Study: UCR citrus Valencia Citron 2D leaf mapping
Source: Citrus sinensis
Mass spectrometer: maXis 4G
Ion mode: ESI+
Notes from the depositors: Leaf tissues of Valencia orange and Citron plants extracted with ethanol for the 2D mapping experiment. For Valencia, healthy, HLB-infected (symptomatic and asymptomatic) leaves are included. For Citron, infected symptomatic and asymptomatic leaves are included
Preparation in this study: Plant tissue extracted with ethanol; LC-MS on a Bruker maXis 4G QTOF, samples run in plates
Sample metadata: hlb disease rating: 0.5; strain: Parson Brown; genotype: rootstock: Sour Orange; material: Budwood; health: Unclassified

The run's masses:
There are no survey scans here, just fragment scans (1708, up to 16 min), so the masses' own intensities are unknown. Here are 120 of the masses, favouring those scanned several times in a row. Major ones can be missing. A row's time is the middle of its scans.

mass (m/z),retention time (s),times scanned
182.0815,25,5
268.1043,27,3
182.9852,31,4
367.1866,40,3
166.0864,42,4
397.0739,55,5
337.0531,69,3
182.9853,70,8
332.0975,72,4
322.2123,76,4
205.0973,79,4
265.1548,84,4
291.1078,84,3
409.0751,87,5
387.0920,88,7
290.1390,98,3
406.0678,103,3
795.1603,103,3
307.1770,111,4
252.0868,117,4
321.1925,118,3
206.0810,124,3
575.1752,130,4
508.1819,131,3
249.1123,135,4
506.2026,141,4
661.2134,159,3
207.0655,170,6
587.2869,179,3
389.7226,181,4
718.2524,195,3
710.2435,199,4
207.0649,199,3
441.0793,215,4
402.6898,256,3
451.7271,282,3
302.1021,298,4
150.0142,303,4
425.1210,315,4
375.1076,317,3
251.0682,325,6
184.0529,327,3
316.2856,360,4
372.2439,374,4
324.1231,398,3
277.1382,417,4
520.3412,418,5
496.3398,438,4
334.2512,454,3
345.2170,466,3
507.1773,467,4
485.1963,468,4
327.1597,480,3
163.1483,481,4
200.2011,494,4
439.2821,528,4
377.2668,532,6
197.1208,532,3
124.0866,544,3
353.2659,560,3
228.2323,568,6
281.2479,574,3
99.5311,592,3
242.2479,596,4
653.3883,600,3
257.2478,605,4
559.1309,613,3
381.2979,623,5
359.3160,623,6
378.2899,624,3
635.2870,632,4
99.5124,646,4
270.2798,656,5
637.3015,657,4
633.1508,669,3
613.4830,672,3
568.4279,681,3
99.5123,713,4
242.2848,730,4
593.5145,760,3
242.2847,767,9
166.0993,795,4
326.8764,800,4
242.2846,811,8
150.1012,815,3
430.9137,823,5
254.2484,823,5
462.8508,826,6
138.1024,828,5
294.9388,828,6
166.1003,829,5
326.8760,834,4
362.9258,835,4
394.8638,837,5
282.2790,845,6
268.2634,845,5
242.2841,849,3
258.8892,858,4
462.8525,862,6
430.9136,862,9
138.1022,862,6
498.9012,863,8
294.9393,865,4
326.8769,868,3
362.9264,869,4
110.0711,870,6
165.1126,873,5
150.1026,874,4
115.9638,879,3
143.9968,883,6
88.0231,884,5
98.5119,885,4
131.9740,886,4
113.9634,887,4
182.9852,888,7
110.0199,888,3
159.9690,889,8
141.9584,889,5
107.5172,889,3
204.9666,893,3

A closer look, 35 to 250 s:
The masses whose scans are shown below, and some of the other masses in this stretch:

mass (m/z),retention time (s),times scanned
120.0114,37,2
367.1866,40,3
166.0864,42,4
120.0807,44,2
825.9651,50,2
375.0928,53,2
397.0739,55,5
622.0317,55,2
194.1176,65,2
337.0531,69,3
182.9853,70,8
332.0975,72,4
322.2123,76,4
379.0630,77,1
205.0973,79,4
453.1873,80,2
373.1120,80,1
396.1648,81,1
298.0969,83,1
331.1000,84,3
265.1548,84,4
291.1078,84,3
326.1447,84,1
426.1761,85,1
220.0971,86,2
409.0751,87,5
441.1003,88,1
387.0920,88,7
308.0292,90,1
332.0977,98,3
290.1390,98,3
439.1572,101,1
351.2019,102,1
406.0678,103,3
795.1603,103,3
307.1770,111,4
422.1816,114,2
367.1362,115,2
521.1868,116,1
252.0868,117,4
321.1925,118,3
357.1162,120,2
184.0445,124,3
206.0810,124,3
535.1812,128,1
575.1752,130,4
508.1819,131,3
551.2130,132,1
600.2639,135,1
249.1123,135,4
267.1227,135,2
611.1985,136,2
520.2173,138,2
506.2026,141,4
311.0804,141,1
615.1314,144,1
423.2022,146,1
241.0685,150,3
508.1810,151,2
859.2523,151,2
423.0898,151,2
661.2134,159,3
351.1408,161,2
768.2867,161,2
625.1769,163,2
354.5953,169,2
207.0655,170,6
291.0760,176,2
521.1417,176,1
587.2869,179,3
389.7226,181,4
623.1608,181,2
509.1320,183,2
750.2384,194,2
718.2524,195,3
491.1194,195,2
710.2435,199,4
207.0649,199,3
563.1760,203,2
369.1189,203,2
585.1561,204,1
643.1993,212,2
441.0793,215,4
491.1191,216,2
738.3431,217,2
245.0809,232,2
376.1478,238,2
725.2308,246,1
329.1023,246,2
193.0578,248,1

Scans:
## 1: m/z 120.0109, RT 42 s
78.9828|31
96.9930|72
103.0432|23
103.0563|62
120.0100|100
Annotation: Ion formula probably C3H6NO2S+. This scan alone may not settle the call.

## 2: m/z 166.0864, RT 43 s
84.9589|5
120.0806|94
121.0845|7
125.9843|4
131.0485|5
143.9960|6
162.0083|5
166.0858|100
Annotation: C9H11NO2, seen as [M+H]+; assigned to Phenylalanine, NC(Cc1ccccc1)C(=O)O. This scan alone may not settle the call.
Annotated peaks:
120.0806 C8H10N+ phenylalanine immonium
131.0485 C9H7O+ loss of H2O + NH3
166.0858 precursor
Possible structures for C9H11NO2 [M+H]+ (probability):
Phenylalanine, NC(Cc1ccccc1)C(=O)O (91%)
something else (9%)

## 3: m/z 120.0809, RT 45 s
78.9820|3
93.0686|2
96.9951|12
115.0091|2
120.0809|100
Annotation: Ion formula probably C8H10N+. This scan alone may not settle the call.

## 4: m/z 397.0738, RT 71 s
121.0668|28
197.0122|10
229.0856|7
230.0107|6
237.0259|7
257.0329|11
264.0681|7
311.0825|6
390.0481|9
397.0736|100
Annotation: Ion formula probably C15H18NaO11+. This scan alone may not settle the call.

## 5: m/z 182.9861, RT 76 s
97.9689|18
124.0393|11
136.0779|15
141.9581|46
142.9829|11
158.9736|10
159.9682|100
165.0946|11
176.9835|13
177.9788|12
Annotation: Likely inorganic or metal-containing ion. This scan alone may not settle the call.

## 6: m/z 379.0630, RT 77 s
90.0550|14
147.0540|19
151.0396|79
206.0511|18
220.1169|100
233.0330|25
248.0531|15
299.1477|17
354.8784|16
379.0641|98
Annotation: Ion formula probably C15H16NaO10+. This scan alone may not settle the call.

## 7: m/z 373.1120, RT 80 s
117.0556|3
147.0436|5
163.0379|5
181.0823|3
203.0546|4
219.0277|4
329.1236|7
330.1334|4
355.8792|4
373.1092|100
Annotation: Ion formula probably C14H22NaO10+. This scan alone may not settle the call.

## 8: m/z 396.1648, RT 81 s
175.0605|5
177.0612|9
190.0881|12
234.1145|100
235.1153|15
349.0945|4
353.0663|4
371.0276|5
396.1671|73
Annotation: The ion is C19H26NO8+. This scan alone may not settle the call.

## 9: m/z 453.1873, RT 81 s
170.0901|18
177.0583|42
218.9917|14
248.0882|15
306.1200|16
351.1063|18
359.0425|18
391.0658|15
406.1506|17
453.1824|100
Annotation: The ion is C21H29N2O9+. This scan alone may not settle the call.

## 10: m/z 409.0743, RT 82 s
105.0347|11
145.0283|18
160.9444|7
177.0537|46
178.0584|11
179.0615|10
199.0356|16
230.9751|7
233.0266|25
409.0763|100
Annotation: Ion formula probably C16H18NaO11+.
Annotated peaks:
105.0347 C7H5O+
145.0283 C9H5O2+
177.0537 C10H9O3+
199.0356 C10H8NaO3+
233.0266 C6H10NaO8+
409.0763 precursor
Possible structures for C16H18O11 [M+Na]+ (probability):
O-Feruloylgalactaric acid, COc1cc(C=CC(=O)OC(C(=O)O)C(O)C(O)C(O)C(=O)O)ccc1O (15%)
something else (85%)

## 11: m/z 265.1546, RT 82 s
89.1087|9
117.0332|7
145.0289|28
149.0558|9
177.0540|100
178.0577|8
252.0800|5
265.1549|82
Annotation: [M+H]+ of C14H20N2O3; best candidate, uncertain: Feruloylputrescine, COc1cc(C=CC(=O)NCCCCN)ccc1O. This scan alone may not settle the call.
Annotated peaks:
89.1087 C4H13N2+
117.0332 C8H5O+
145.0289 C9H5O2+
177.0540 C10H9O3+ loss of C4H12N2
265.1549 precursor
Possible structures for C14H20N2O3 [M+H]+ (probability):
Feruloylputrescine, COc1cc(C=CC(=O)NCCCCN)ccc1O (56%)
COc1ccc(C=CC(=O)NCCCCN)cc1O (5%)
something else (39%)

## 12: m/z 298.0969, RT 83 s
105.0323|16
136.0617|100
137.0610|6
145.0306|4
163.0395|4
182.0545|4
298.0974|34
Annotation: [M+H]+ of C11H15N5O3S, probably 5'-methylthioadenosine, CSCC1OC(n2cnc3c(N)ncnc32)C(O)C1O.
Annotated peaks:
136.0617 C5H6N5+ protonated adenine
145.0306 C6H9O2S+
182.0545 C7H8N3O3+
298.0974 precursor
Possible structures for C11H15N5O3S [M+H]+ (probability):
5'-methylthioadenosine, CSCC1OC(n2cnc3c(N)ncnc32)C(O)C1O (77%)
something else (23%)

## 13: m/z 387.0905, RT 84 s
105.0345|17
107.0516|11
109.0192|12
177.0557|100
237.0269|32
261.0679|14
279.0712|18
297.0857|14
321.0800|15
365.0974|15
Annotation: The ion is C16H19O11+. This scan alone may not settle the call.

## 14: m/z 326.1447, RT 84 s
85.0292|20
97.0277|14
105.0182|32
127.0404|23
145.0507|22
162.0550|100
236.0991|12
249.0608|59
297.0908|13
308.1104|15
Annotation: Ion formula probably C12H24NO9+. This scan alone may not settle the call.
Annotated peaks:
85.0292 C4H5O2+
97.0277 C5H5O2+
105.0182 C3H5O4+
145.0507 C6H9O4+
162.0550 C9H8NO2+
249.0608 C9H13O8+

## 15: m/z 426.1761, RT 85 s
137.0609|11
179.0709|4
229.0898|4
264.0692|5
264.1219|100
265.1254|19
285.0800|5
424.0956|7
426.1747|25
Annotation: C20H28NO9+; most likely C20H27NO9 as [M+H]+. No structure assigned. This scan alone may not settle the call.
Annotated peaks:
137.0609 C8H9O2+
179.0709 C10H11O3+
229.0898 C7H17O8+
264.0692 C9H14NO8+
264.1219 C14H18NO4+
426.1747 precursor

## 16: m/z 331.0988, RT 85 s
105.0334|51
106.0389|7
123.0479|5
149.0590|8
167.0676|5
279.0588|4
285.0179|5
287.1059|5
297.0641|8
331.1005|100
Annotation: Ion formula probably C12H20NaO9+. Another ion of the same compound would help confirm this.
Annotated peaks:
105.0334 C7H5O+
149.0590 C9H9O2+
167.0676 C7H12NaO3+
331.1005 precursor

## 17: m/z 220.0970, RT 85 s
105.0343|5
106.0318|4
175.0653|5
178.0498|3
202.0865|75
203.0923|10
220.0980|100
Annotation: The ion is C12H14NO3+. This scan alone may not settle the call.
Annotated peaks:
105.0343 C7H5O+
178.0498 C9H8NO3+ loss of C3H6
202.0865 C12H12NO2+ loss of H2O
220.0980 precursor

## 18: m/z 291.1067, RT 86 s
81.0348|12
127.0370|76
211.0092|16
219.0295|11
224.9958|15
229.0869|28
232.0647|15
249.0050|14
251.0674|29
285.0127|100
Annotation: The ion is C12H19O8+. This scan alone may not settle the call. Some main peaks are unassigned, so the spectrum may be mixed.

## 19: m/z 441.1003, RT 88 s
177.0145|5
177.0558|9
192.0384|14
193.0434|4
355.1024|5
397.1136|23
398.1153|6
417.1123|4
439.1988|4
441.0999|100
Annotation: Ion formula probably C17H22NaO12+.

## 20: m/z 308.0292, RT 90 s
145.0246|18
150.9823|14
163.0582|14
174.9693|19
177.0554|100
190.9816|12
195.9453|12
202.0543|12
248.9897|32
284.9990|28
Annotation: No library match. No formula scored well.

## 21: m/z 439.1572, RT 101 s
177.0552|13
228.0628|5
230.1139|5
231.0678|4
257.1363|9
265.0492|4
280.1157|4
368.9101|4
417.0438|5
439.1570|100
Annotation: Ion formula probably C19H28NaO10+. Another ion of the same compound would help confirm this.

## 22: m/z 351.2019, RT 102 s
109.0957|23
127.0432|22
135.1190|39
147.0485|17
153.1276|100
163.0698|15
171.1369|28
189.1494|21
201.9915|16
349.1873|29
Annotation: Ion formula probably C16H31O8+. Some main peaks are unassigned, so the spectrum may be mixed.

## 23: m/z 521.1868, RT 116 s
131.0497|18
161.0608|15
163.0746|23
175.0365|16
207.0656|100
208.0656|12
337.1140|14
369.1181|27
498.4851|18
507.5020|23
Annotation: Ion formula probably C22H33O14+.
Annotated peaks:
131.0497 C9H7O+
161.0608 C10H9O2+
163.0746 C10H11O2+
207.0656 C11H11O4+
337.1140 C13H21O10+
369.1181 C17H21O9+

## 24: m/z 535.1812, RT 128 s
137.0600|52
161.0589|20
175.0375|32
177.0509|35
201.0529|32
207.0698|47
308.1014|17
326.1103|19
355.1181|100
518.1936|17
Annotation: Ion formula probably C26H31O12+.
Annotated peaks:
137.0600 C8H9O2+
161.0589 C10H9O2+
175.0375 C10H7O3+
201.0529 C12H9O3+
355.1181 C20H19O6+
Possible structures for C26H30O12 [M+H]+ (probability):
Aegineoside, COc1cc(C2Oc3c(OC)cc(C=CC(=O)O)cc3C2CO)ccc1OC1OC(CO)C(O)C(O)C1O (19%)
something else (81%)

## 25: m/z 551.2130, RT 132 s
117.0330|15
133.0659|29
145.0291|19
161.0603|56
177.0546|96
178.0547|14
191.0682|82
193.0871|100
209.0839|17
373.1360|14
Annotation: Ion formula probably C27H35O12+.
Annotated peaks:
117.0330 C8H5O+
133.0659 C9H9O+
145.0291 C9H5O2+
161.0603 C10H9O2+
177.0546 C10H9O3+
193.0871 C11H13O3+
373.1360 C13H25O12+

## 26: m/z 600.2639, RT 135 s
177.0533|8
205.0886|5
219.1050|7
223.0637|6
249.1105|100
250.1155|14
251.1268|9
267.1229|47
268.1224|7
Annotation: Tentatively Lyoniresinol 9'-glucoside, COc1cc(C2c3c(cc(OC)c(O)c3OC)CC(CO)C2COC2OC(CO)C(O)C(O)C2O)cc(OC)c1O or a related isomer (C28H38O13, [M+NH4]+).
Annotated peaks:
177.0533 C10H9O3+
249.1105 C14H17O4+
251.1268 C14H19O4+
267.1229 C14H19O5+

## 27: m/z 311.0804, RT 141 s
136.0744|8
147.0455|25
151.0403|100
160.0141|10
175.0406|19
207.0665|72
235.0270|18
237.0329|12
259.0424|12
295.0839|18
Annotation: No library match. Tentative formulas, best first: C12H15N4O4S+, score 0.50.

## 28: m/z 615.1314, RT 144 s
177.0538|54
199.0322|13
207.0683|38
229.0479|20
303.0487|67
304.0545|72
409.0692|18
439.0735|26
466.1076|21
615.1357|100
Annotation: Ion formula probably C27H28NaO15+. This scan alone may not settle the call.
Annotated peaks:
177.0538 C10H9O3+
409.0692 C25H13O6+
439.0735 C15H19O15+
615.1357 precursor

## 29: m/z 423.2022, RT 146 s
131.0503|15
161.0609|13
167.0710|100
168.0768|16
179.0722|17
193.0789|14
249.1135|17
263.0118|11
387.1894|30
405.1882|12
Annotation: Ion formula probably C22H31O8+.
Annotated peaks:
131.0503 C9H7O+
161.0609 C10H9O2+
167.0710 C9H11O3+
249.1135 C14H17O4+
405.1882 C22H29O7+ loss of H2O
Possible structures for C22H30O8 [M+H]+ (probability):
5,5'-Dimethoxysecoisolariciresinol, COc1cc(CC(CO)C(CO)Cc2cc(OC)c(O)c(OC)c2)cc(OC)c1O (32%)
something else (68%)

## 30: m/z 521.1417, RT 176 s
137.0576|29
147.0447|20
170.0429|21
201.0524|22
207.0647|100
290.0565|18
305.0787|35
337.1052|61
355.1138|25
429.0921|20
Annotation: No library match. Tentative formulas, best first: C26H26NaO10+, score 0.17.

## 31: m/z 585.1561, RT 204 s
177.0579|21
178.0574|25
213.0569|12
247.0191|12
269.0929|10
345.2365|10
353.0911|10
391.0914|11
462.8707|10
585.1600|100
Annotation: The ion is C27H30NaO13+. Another ion of the same compound would help confirm this.

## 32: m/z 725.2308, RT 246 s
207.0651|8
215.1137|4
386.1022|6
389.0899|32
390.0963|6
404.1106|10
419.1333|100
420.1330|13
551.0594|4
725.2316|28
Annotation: Tentatively Natsudaidain 3-(4-O-3-hydroxy-3-methylglutaroylglucoside), COc1ccc(-c2oc3c(OC)c(OC)c(OC)c(OC)c3c(=O)c2OC2OC(CO)C(OC(=O)CC(C)(O)CC(=O)O)C(O)C2O)cc1OC or a related isomer (C33H40O18, [M+H]+).
Annotated peaks:
207.0651 C11H11O4+
419.1333 C21H23O9+
725.2316 precursor
Possible structures for C33H40O18 [M+H]+ (probability):
Natsudaidain 3-(4-O-3-hydroxy-3-methylglutaroylglucoside), COc1ccc(-c2oc3c(OC)c(OC)c(OC)c(OC)c3c(=O)c2OC2OC(CO)C(OC(=O)CC(C)(O)CC(=O)O)C(O)C2O)cc1OC (43%)
COc1ccc(-c2oc3c(OC)c(OC)c(OC)c(OC)c3c(=O)c2OC2OC(COC(=O)CC(C)(O)CC(=O)O)C(O)C(O)C2O)cc1OC (36%)
something else (21%)

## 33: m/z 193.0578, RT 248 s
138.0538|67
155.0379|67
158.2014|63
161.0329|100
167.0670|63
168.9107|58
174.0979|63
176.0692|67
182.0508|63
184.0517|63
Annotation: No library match. No formula scored well.

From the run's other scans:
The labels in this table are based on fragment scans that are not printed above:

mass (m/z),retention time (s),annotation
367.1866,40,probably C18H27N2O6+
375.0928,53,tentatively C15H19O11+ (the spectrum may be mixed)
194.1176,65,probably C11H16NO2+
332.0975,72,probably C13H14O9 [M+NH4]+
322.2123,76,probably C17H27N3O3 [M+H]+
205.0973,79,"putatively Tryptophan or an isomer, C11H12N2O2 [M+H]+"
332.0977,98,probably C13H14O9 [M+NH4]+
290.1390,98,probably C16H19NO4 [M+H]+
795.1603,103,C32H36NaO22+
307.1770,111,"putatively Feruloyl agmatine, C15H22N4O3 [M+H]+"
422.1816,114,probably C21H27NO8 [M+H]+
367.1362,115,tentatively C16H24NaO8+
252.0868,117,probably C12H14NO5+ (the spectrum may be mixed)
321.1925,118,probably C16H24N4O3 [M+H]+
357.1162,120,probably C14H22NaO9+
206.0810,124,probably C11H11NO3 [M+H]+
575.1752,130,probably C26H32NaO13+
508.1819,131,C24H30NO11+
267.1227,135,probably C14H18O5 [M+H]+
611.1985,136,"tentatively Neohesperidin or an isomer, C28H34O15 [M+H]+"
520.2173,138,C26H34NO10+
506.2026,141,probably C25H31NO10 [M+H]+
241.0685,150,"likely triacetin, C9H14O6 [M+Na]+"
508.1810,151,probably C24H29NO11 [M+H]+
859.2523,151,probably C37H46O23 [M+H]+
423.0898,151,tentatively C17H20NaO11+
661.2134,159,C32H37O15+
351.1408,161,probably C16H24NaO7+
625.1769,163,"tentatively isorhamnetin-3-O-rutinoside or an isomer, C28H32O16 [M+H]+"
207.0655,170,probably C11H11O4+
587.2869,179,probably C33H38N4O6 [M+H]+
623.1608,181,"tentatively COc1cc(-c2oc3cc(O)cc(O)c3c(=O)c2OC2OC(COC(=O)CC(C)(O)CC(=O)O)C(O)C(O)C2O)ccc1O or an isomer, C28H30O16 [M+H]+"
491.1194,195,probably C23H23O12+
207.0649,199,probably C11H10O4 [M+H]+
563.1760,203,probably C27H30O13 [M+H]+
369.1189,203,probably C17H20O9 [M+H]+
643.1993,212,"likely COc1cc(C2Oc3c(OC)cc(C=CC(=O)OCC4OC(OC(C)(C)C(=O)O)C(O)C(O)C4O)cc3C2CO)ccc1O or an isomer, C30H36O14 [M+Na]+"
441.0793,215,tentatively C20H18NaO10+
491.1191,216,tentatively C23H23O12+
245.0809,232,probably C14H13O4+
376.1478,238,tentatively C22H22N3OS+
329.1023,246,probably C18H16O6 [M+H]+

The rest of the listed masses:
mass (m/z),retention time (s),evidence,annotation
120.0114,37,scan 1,tentatively C3H6NO2S+
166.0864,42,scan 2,"likely Phenylalanine, C9H11NO2 [M+H]+"
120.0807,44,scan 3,tentatively C8H10N+
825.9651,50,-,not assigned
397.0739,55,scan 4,tentatively C15H18NaO11+
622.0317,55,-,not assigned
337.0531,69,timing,probably [M+Na]+ of the molecule that gives 332.0975 (C13H14O9)
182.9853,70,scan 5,probably an inorganic or metal-containing ion
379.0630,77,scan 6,tentatively C15H16NaO10+
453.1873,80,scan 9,probably C21H29N2O9+
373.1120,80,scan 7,tentatively C14H22NaO10+
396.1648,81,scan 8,probably C19H26NO8+
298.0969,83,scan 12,"likely 5'-methylthioadenosine, C11H15N5O3S [M+H]+"
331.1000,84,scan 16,tentatively C12H20NaO9+
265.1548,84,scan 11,"tentatively Feruloylputrescine, C14H20N2O3 [M+H]+"
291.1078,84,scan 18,probably C12H19O8+ (the spectrum may be mixed)
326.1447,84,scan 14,tentatively C12H24NO9+
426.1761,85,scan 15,probably C20H27NO9 [M+H]+
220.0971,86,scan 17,probably C12H14NO3+
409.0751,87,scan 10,tentatively C16H18NaO11+
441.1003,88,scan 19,tentatively C17H22NaO12+
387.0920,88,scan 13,probably C16H19O11+
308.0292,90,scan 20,not assigned
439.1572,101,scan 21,tentatively C19H28NaO10+
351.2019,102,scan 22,tentatively C16H31O8+ (the spectrum may be mixed)
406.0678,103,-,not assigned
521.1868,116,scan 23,tentatively C22H33O14+
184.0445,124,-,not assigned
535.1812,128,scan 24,tentatively C26H31O12+
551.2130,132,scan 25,tentatively C27H35O12+
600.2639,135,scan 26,"tentatively Lyoniresinol 9'-glucoside or an isomer, C28H38O13 [M+NH4]+"
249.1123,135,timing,probably [M+H-H2O]+ of the molecule that gives 267.1227 (C14H18O5)
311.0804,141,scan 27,not assigned
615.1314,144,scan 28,tentatively C27H28NaO15+
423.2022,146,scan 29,tentatively C22H31O8+
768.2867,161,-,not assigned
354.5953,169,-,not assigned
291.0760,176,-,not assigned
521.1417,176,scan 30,not assigned
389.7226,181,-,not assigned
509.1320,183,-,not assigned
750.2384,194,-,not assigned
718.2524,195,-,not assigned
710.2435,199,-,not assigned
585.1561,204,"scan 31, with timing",probably [M+Na]+ of the molecule that gives 563.1760 (C27H30O13)
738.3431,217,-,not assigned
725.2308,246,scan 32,"tentatively Natsudaidain 3-(4-O-3-hydroxy-3-methylglutaroylglucoside) or an isomer, C33H40O18 [M+H]+"
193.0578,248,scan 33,not assigned

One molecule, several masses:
- At 72 s, 2 masses probably come from one molecule, C13H14O9: 332.0975 [M+NH4]+ and 337.0531 [M+Na]+.
- At 135 s, 2 masses probably come from one molecule, C14H18O5: 267.1227 [M+H]+ and 249.1123 [M+H-H2O]+.
- At 203 s, 2 masses probably come from one molecule, C27H30O13: 563.1760 [M+H]+ and 585.1561 [M+Na]+.